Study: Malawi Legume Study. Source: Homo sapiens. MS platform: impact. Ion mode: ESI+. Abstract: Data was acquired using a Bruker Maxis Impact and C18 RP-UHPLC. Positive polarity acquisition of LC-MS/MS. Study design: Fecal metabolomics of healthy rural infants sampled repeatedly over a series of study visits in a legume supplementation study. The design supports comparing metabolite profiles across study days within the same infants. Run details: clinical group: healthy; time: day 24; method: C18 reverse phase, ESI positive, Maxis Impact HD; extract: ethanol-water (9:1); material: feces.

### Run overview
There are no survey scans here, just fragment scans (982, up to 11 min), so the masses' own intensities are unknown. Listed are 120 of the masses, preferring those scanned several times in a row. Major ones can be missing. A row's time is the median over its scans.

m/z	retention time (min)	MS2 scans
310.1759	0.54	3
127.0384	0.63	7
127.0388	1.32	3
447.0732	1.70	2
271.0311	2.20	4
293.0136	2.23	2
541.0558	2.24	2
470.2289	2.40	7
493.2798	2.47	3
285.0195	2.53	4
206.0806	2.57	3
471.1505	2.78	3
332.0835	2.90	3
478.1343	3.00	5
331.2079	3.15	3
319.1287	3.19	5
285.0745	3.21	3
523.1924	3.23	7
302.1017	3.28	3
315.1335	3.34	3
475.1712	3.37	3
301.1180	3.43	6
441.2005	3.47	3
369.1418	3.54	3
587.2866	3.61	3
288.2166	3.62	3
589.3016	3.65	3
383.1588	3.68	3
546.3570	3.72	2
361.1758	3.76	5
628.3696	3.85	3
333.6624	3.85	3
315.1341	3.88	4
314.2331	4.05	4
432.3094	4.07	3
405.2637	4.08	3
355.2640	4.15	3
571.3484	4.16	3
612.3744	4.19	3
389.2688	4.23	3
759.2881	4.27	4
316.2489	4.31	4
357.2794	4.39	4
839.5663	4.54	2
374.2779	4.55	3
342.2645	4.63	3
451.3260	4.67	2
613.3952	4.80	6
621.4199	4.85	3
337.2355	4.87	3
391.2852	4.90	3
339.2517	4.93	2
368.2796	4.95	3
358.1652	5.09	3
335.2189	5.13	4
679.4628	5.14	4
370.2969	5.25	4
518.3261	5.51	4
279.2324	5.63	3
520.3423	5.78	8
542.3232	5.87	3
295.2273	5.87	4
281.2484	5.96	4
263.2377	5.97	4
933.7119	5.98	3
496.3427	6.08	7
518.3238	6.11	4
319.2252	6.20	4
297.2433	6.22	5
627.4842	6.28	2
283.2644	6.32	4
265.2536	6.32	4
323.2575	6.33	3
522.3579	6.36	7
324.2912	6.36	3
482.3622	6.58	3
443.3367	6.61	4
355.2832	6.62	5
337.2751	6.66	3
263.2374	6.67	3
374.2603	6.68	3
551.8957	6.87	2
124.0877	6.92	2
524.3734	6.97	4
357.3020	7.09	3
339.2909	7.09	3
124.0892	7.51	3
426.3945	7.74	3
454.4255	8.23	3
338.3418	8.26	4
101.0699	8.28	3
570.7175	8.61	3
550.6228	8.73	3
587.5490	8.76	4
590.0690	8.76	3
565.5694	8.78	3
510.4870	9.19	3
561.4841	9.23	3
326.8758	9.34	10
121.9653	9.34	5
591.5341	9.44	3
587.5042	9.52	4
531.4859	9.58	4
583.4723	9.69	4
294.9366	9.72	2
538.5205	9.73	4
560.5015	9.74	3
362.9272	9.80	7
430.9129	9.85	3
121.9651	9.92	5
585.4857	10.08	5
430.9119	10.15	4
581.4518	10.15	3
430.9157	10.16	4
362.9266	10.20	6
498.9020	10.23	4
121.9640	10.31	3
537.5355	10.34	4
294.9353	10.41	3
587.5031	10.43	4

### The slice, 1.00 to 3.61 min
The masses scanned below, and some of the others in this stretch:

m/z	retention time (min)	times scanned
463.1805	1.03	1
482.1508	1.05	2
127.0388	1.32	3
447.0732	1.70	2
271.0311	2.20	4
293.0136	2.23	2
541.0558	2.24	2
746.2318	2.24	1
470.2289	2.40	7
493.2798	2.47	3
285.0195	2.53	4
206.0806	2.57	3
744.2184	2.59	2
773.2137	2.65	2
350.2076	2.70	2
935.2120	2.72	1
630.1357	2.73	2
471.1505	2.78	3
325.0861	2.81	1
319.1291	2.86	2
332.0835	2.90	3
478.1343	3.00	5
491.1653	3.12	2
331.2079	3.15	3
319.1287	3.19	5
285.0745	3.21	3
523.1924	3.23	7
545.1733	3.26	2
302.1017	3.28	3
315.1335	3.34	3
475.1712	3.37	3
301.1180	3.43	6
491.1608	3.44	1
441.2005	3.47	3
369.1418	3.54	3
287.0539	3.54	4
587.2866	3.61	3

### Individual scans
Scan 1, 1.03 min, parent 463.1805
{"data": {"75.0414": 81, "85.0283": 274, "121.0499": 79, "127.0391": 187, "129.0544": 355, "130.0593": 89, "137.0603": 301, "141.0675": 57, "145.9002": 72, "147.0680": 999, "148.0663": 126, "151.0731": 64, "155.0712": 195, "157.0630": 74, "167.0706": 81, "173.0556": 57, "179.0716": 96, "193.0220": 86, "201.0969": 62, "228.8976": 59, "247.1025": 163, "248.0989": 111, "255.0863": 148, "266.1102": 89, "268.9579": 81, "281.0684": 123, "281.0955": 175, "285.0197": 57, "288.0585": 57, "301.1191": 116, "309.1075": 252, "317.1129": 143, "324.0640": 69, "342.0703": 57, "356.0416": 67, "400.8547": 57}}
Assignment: Likely formula C20H30O12 ([M+H]+, ion C20H31O12+). Much of the strong signal is not assigned to this ion.

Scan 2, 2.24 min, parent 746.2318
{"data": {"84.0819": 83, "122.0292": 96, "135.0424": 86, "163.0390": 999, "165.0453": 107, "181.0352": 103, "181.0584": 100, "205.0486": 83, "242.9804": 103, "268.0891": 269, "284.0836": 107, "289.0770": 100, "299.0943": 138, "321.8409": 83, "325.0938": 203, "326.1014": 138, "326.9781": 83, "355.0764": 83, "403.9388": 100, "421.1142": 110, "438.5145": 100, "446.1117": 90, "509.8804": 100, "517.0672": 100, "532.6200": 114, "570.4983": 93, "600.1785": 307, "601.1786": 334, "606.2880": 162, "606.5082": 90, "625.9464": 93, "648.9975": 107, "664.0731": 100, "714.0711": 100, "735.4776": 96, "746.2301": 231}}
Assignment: Best ion formula, uncertain: C35H40NO17+. Confidence 0.55.
Peaks:
- 746.2301 C35H40NO17+ precursor
- 517.0672 C19H19NO16+•
- 446.1117 C14H24NO15+
- 421.1142 C20H21O10+
- 326.1014 C18H16NO5+
- 325.0938 C18H15NO5+•
- 299.0943 C20H13NO2+•
- 289.0770 C8H17O11+
- 284.0836 C20H12O2+•
- 268.0891 C20H12O+•
- 205.0486 C11H9O4+
- 181.0352 C5H9O7+
- 163.0390 C9H7O3+

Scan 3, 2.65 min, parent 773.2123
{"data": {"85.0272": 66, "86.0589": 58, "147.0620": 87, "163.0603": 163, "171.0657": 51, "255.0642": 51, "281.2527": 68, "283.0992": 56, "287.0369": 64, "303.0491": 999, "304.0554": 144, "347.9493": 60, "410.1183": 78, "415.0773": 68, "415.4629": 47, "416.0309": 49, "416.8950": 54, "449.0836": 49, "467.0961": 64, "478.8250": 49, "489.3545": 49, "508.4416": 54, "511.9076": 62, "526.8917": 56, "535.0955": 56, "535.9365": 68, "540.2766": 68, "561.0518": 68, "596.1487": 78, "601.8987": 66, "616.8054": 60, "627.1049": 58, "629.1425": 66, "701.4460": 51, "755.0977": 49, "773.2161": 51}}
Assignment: Likely quercetin-3-O-glc-1-3-rham-1-6-glucoside, CC1OC(OCC2OC(Oc3c(-c4ccc(O)c(O)c4)oc4cc(O)cc(O)c4c3=O)C(O)C(O)C2O)C(O)C(OC2OC(CO)C(O)C(O)C2O)C1O or a close isomer (C33H40O21, [M+H]+). Confidence 0.74. Class: Flavonoids.
Peaks:
- 773.2161 C33H41O21+ precursor
- 627.1049 C22H27O21+
- 535.0955 C20H23O17+
- 303.0491 C15H11O7+
- 255.0642 C15H11O4+
- 171.0657 C8H11O4+
- 163.0603 C6H11O5+

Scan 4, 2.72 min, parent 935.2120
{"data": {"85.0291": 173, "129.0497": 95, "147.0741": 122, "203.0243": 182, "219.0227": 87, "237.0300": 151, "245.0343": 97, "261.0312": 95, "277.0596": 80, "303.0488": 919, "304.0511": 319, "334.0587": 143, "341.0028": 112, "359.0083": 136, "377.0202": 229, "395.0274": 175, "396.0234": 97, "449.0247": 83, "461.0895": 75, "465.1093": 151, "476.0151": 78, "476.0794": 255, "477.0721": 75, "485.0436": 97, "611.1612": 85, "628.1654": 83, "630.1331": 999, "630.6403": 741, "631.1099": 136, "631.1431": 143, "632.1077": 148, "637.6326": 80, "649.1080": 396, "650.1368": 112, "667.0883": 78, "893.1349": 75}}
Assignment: By mass alone: 85.0291 C4H5O2+. No confident formula. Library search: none.

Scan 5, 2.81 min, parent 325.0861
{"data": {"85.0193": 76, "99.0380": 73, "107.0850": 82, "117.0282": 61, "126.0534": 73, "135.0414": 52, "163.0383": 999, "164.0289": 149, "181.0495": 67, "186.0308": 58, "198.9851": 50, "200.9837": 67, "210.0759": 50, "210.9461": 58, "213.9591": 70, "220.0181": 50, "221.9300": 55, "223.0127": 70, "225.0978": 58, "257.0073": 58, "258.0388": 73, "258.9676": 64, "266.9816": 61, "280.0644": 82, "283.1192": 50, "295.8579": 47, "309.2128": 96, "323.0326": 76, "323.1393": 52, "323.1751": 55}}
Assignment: By mass alone: 107.0850 C8H11+. Candidate ion formulas, none certain: C14H17N2O5S+ 0.31. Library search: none.

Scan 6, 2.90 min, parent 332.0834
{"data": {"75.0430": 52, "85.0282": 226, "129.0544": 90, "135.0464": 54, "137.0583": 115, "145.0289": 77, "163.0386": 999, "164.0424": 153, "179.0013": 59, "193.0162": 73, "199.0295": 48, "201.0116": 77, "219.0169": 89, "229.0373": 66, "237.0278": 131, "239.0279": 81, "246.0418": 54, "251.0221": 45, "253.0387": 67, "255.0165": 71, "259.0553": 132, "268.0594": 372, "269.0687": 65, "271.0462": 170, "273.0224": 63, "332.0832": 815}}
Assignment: By mass alone: 85.0282 C4H5O2+, 75.0430 C3H7O2+. No confident formula. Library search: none.

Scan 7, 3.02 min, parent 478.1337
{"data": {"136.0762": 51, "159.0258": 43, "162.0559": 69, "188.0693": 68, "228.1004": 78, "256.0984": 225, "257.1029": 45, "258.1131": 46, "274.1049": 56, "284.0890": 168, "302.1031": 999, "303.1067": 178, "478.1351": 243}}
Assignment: Composition C22H24NO11+; not identified further. Confidence 0.94.
Peaks:
- 478.1351 C22H24NO11+ precursor
- 302.1031 C16H16NO5+
- 284.0890 C13H16O7+•
- 258.1131 C15H16NO3+
- 228.1004 C14H14NO2+
- 188.0693 C11H10NO2+
- 136.0762 C8H10NO+

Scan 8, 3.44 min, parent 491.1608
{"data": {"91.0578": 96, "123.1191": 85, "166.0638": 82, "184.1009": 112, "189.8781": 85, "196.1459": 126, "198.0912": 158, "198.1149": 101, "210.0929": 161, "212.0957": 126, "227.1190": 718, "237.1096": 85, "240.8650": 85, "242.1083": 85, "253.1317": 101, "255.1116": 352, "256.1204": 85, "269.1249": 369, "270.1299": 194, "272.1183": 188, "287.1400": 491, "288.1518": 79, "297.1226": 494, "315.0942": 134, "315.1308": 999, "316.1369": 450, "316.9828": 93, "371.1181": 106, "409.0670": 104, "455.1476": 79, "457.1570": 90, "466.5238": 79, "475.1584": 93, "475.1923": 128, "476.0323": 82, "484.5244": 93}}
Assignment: Best formula C20H20F2N8O5 as [M+H]+; not identified further.
Peaks:
- 212.0957 C5H12F2N5O2+

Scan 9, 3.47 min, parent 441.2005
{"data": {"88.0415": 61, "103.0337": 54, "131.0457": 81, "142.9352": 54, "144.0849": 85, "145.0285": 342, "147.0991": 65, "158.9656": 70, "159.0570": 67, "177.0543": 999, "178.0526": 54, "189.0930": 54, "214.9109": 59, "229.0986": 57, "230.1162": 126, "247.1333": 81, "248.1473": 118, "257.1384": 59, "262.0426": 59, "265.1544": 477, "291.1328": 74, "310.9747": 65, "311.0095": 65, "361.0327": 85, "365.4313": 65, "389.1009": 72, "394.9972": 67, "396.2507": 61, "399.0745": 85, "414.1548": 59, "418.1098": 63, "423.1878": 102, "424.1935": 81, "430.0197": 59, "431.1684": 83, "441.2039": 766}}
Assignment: Tentatively Diferuloyl putrescine, COc1cc(C=CC(=O)NCCCCNC(=O)C=Cc2ccc(O)c(OC)c2)ccc1O or a related isomer (C24H28N2O6, [M+H]+). Confidence 0.68.
Peaks:
- 441.2039 C24H29N2O6+ precursor
- 291.1328 C15H19N2O4+
- 265.1544 C14H21N2O3+
- 257.1384 C13H21O5+
- 247.1333 C15H19O3+
- 230.1162 C14H16NO2+
- 177.0543 C10H9O3+
- 145.0285 C9H5O2+
- 131.0457 C4H7N2O3+
Chance of each structure for C24H28N2O6 [M+H]+:
- Diferuloyl putrescine, COc1cc(C=CC(=O)NCCCCNC(=O)C=Cc2ccc(O)c(OC)c2)ccc1O: 0.34
- COc1ccc(C=CC(=O)NCCCCNC(=O)C=Cc2ccc(OC)c(O)c2)cc1O: 0.04
- none of these: 0.62

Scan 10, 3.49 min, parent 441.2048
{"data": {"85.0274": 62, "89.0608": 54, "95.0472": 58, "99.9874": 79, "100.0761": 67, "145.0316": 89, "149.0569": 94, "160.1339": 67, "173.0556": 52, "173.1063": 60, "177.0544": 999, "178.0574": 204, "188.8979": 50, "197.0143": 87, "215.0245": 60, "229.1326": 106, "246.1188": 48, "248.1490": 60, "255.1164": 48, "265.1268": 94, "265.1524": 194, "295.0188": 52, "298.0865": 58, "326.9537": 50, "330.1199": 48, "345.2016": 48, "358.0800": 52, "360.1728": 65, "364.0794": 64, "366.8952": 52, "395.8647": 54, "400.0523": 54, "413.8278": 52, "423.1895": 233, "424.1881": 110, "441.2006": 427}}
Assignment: Tentatively Diferuloyl putrescine, COc1cc(C=CC(=O)NCCCCNC(=O)C=Cc2ccc(O)c(OC)c2)ccc1O or a related isomer (C24H28N2O6, [M+H]+). Confidence 0.64.
Peaks:
- 441.2006 C24H29N2O6+ precursor
- 423.1895 C24H27N2O5+ (H2O lost)
- 248.1490 C11H22NO5+
- 229.1326 C14H17N2O+
- 177.0544 C10H9O3+
- 173.1063 C11H13N2+
- 173.0556 C6H9N2O4+
- 160.1339 C8H18NO2+
- 100.0761 C5H10NO+
- 85.0274 C4H5O2+
Chance of each structure for C24H28N2O6 [M+H]+:
- Diferuloyl putrescine, COc1cc(C=CC(=O)NCCCCNC(=O)C=Cc2ccc(O)c(OC)c2)ccc1O: 0.42
- none of these: 0.58

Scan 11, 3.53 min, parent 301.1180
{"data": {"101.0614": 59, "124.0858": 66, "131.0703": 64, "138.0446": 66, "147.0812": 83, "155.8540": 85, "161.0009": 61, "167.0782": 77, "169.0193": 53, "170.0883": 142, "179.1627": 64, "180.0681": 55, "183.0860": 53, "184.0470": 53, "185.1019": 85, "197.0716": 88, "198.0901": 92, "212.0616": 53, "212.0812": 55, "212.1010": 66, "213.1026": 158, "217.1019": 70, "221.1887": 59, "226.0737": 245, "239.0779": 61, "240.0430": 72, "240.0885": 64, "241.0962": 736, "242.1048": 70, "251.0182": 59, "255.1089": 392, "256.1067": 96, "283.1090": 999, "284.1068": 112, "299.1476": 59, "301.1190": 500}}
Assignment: Likely formula C16H16N2O4 ([M+H]+, ion C16H17N2O4+). Confidence 0.80.
Peaks:
- 301.1190 C16H17N2O4+ precursor
- 283.1090 C16H15N2O3+ (H2O lost)
- 241.0962 C14H13N2O2+ (C2H4O2 lost)
- 226.0737 C13H10N2O2+•
- 213.1026 C13H13N2O+ (C3H4O3 lost)
- 198.0901 C13H12NO+
- 197.0716 C12H9N2O+
- 147.0812 C10H11O+
- 131.0703 C6H11O3+

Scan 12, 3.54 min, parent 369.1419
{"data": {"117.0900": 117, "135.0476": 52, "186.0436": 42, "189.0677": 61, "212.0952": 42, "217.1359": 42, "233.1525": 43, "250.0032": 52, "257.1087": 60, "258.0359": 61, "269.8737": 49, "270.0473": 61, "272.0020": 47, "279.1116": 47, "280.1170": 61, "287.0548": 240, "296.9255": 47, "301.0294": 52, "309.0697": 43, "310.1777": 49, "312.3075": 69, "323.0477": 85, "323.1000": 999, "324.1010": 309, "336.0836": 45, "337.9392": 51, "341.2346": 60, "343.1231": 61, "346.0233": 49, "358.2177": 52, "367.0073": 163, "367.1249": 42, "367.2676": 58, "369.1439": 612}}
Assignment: Best ion formula, uncertain: C18H22N2NaO5+. Another ion of the same compound would help confirm this. Confidence 0.74.
Peaks:
- 369.1439 C18H22N2NaO5+ precursor
- 323.1000 C16H16N2NaO4+ (C2H6O lost)
- 258.0359 C11H9NNaO5+
- 233.1525 C15H21O2+
- 117.0900 C6H13O2+

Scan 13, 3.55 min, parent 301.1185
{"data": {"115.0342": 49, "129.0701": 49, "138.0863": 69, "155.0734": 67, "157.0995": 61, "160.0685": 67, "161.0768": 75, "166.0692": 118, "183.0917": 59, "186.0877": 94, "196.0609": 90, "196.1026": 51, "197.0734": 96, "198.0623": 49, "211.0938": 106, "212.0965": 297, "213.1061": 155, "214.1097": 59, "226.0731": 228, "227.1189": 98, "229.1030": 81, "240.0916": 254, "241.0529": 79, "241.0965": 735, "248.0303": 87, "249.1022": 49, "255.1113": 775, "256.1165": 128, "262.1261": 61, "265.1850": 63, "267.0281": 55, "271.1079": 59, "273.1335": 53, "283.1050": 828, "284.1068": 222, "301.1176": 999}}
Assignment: Likely formula C16H16N2O4 ([M+H]+, ion C16H17N2O4+).

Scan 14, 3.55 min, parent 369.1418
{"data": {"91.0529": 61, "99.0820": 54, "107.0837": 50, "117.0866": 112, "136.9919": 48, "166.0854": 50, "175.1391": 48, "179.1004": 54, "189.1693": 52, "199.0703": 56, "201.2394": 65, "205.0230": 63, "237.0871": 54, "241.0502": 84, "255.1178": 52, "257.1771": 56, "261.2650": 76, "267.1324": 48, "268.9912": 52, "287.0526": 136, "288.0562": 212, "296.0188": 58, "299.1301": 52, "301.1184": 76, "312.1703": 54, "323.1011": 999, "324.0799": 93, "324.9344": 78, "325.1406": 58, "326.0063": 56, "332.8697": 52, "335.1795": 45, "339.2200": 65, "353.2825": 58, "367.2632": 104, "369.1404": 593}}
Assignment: Best ion formula, uncertain: C18H22N2NaO5+. Another ion of the same compound would help confirm this. Confidence 0.78.
Peaks:
- 369.1404 C18H22N2NaO5+ precursor
- 323.1011 C16H16N2NaO4+ (C2H6O lost)
- 301.1184 C16H17N2O4+ (C2H5NaO lost)
- 241.0502 C14H9O4+
- 199.0703 C8H11N2O4+
- 166.0854 C9H12NO2+

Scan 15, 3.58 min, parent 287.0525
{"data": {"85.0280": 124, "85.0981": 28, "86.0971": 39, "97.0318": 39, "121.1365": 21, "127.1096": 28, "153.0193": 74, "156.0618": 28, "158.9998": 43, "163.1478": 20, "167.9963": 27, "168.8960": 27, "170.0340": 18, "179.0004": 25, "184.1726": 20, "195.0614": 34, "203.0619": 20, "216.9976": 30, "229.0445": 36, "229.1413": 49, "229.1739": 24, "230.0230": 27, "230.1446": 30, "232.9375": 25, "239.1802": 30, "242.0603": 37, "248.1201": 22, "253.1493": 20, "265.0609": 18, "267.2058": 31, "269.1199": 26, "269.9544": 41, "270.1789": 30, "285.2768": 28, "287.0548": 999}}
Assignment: By mass alone: 86.0971 C5H12N+, 85.0280 C4H5O2+. No confident formula. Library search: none.

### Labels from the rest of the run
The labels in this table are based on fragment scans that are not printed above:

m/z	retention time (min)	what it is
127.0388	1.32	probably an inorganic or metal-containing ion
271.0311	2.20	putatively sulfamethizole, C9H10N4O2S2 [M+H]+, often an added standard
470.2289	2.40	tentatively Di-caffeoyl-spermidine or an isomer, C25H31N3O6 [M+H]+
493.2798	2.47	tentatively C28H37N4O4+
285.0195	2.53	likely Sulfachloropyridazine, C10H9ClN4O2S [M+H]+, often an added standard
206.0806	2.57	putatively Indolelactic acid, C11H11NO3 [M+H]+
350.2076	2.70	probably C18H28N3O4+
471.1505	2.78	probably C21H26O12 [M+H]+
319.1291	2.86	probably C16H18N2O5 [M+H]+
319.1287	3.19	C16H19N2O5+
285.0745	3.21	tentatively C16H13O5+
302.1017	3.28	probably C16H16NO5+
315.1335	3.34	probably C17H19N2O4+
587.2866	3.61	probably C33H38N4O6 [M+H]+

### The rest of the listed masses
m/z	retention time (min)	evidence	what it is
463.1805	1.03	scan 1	probably C20H30O12 [M+H]+ (the spectrum may be mixed)
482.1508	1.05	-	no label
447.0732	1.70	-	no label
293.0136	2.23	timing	probably [M+Na]+ of the molecule that gives 271.0311 (putatively sulfamethizole), often an added standard
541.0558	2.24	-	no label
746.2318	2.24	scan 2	tentatively C35H40NO17+
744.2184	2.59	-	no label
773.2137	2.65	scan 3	likely quercetin-3-O-glc-1-3-rham-1-6-glucoside or an isomer, C33H40O21 [M+H]+
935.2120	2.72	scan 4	no label
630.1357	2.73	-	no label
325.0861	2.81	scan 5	no label
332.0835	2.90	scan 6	no label
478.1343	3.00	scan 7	C22H24NO11+
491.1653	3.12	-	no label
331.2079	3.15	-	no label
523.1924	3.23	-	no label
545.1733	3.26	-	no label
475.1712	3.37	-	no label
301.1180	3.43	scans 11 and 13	probably C16H16N2O4 [M+H]+
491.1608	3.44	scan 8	probably C20H20F2N8O5 [M+H]+
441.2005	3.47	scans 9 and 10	tentatively Diferuloyl putrescine or an isomer, C24H28N2O6 [M+H]+
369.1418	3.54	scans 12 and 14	tentatively C18H22N2NaO5+
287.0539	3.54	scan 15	no label

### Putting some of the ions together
- At 2.20 min, 2 masses probably come from one molecule, putatively sulfamethizole (C9H10N4O2S2), often an added standard: 271.0311 [M+H]+ and 293.0136 [M+Na]+.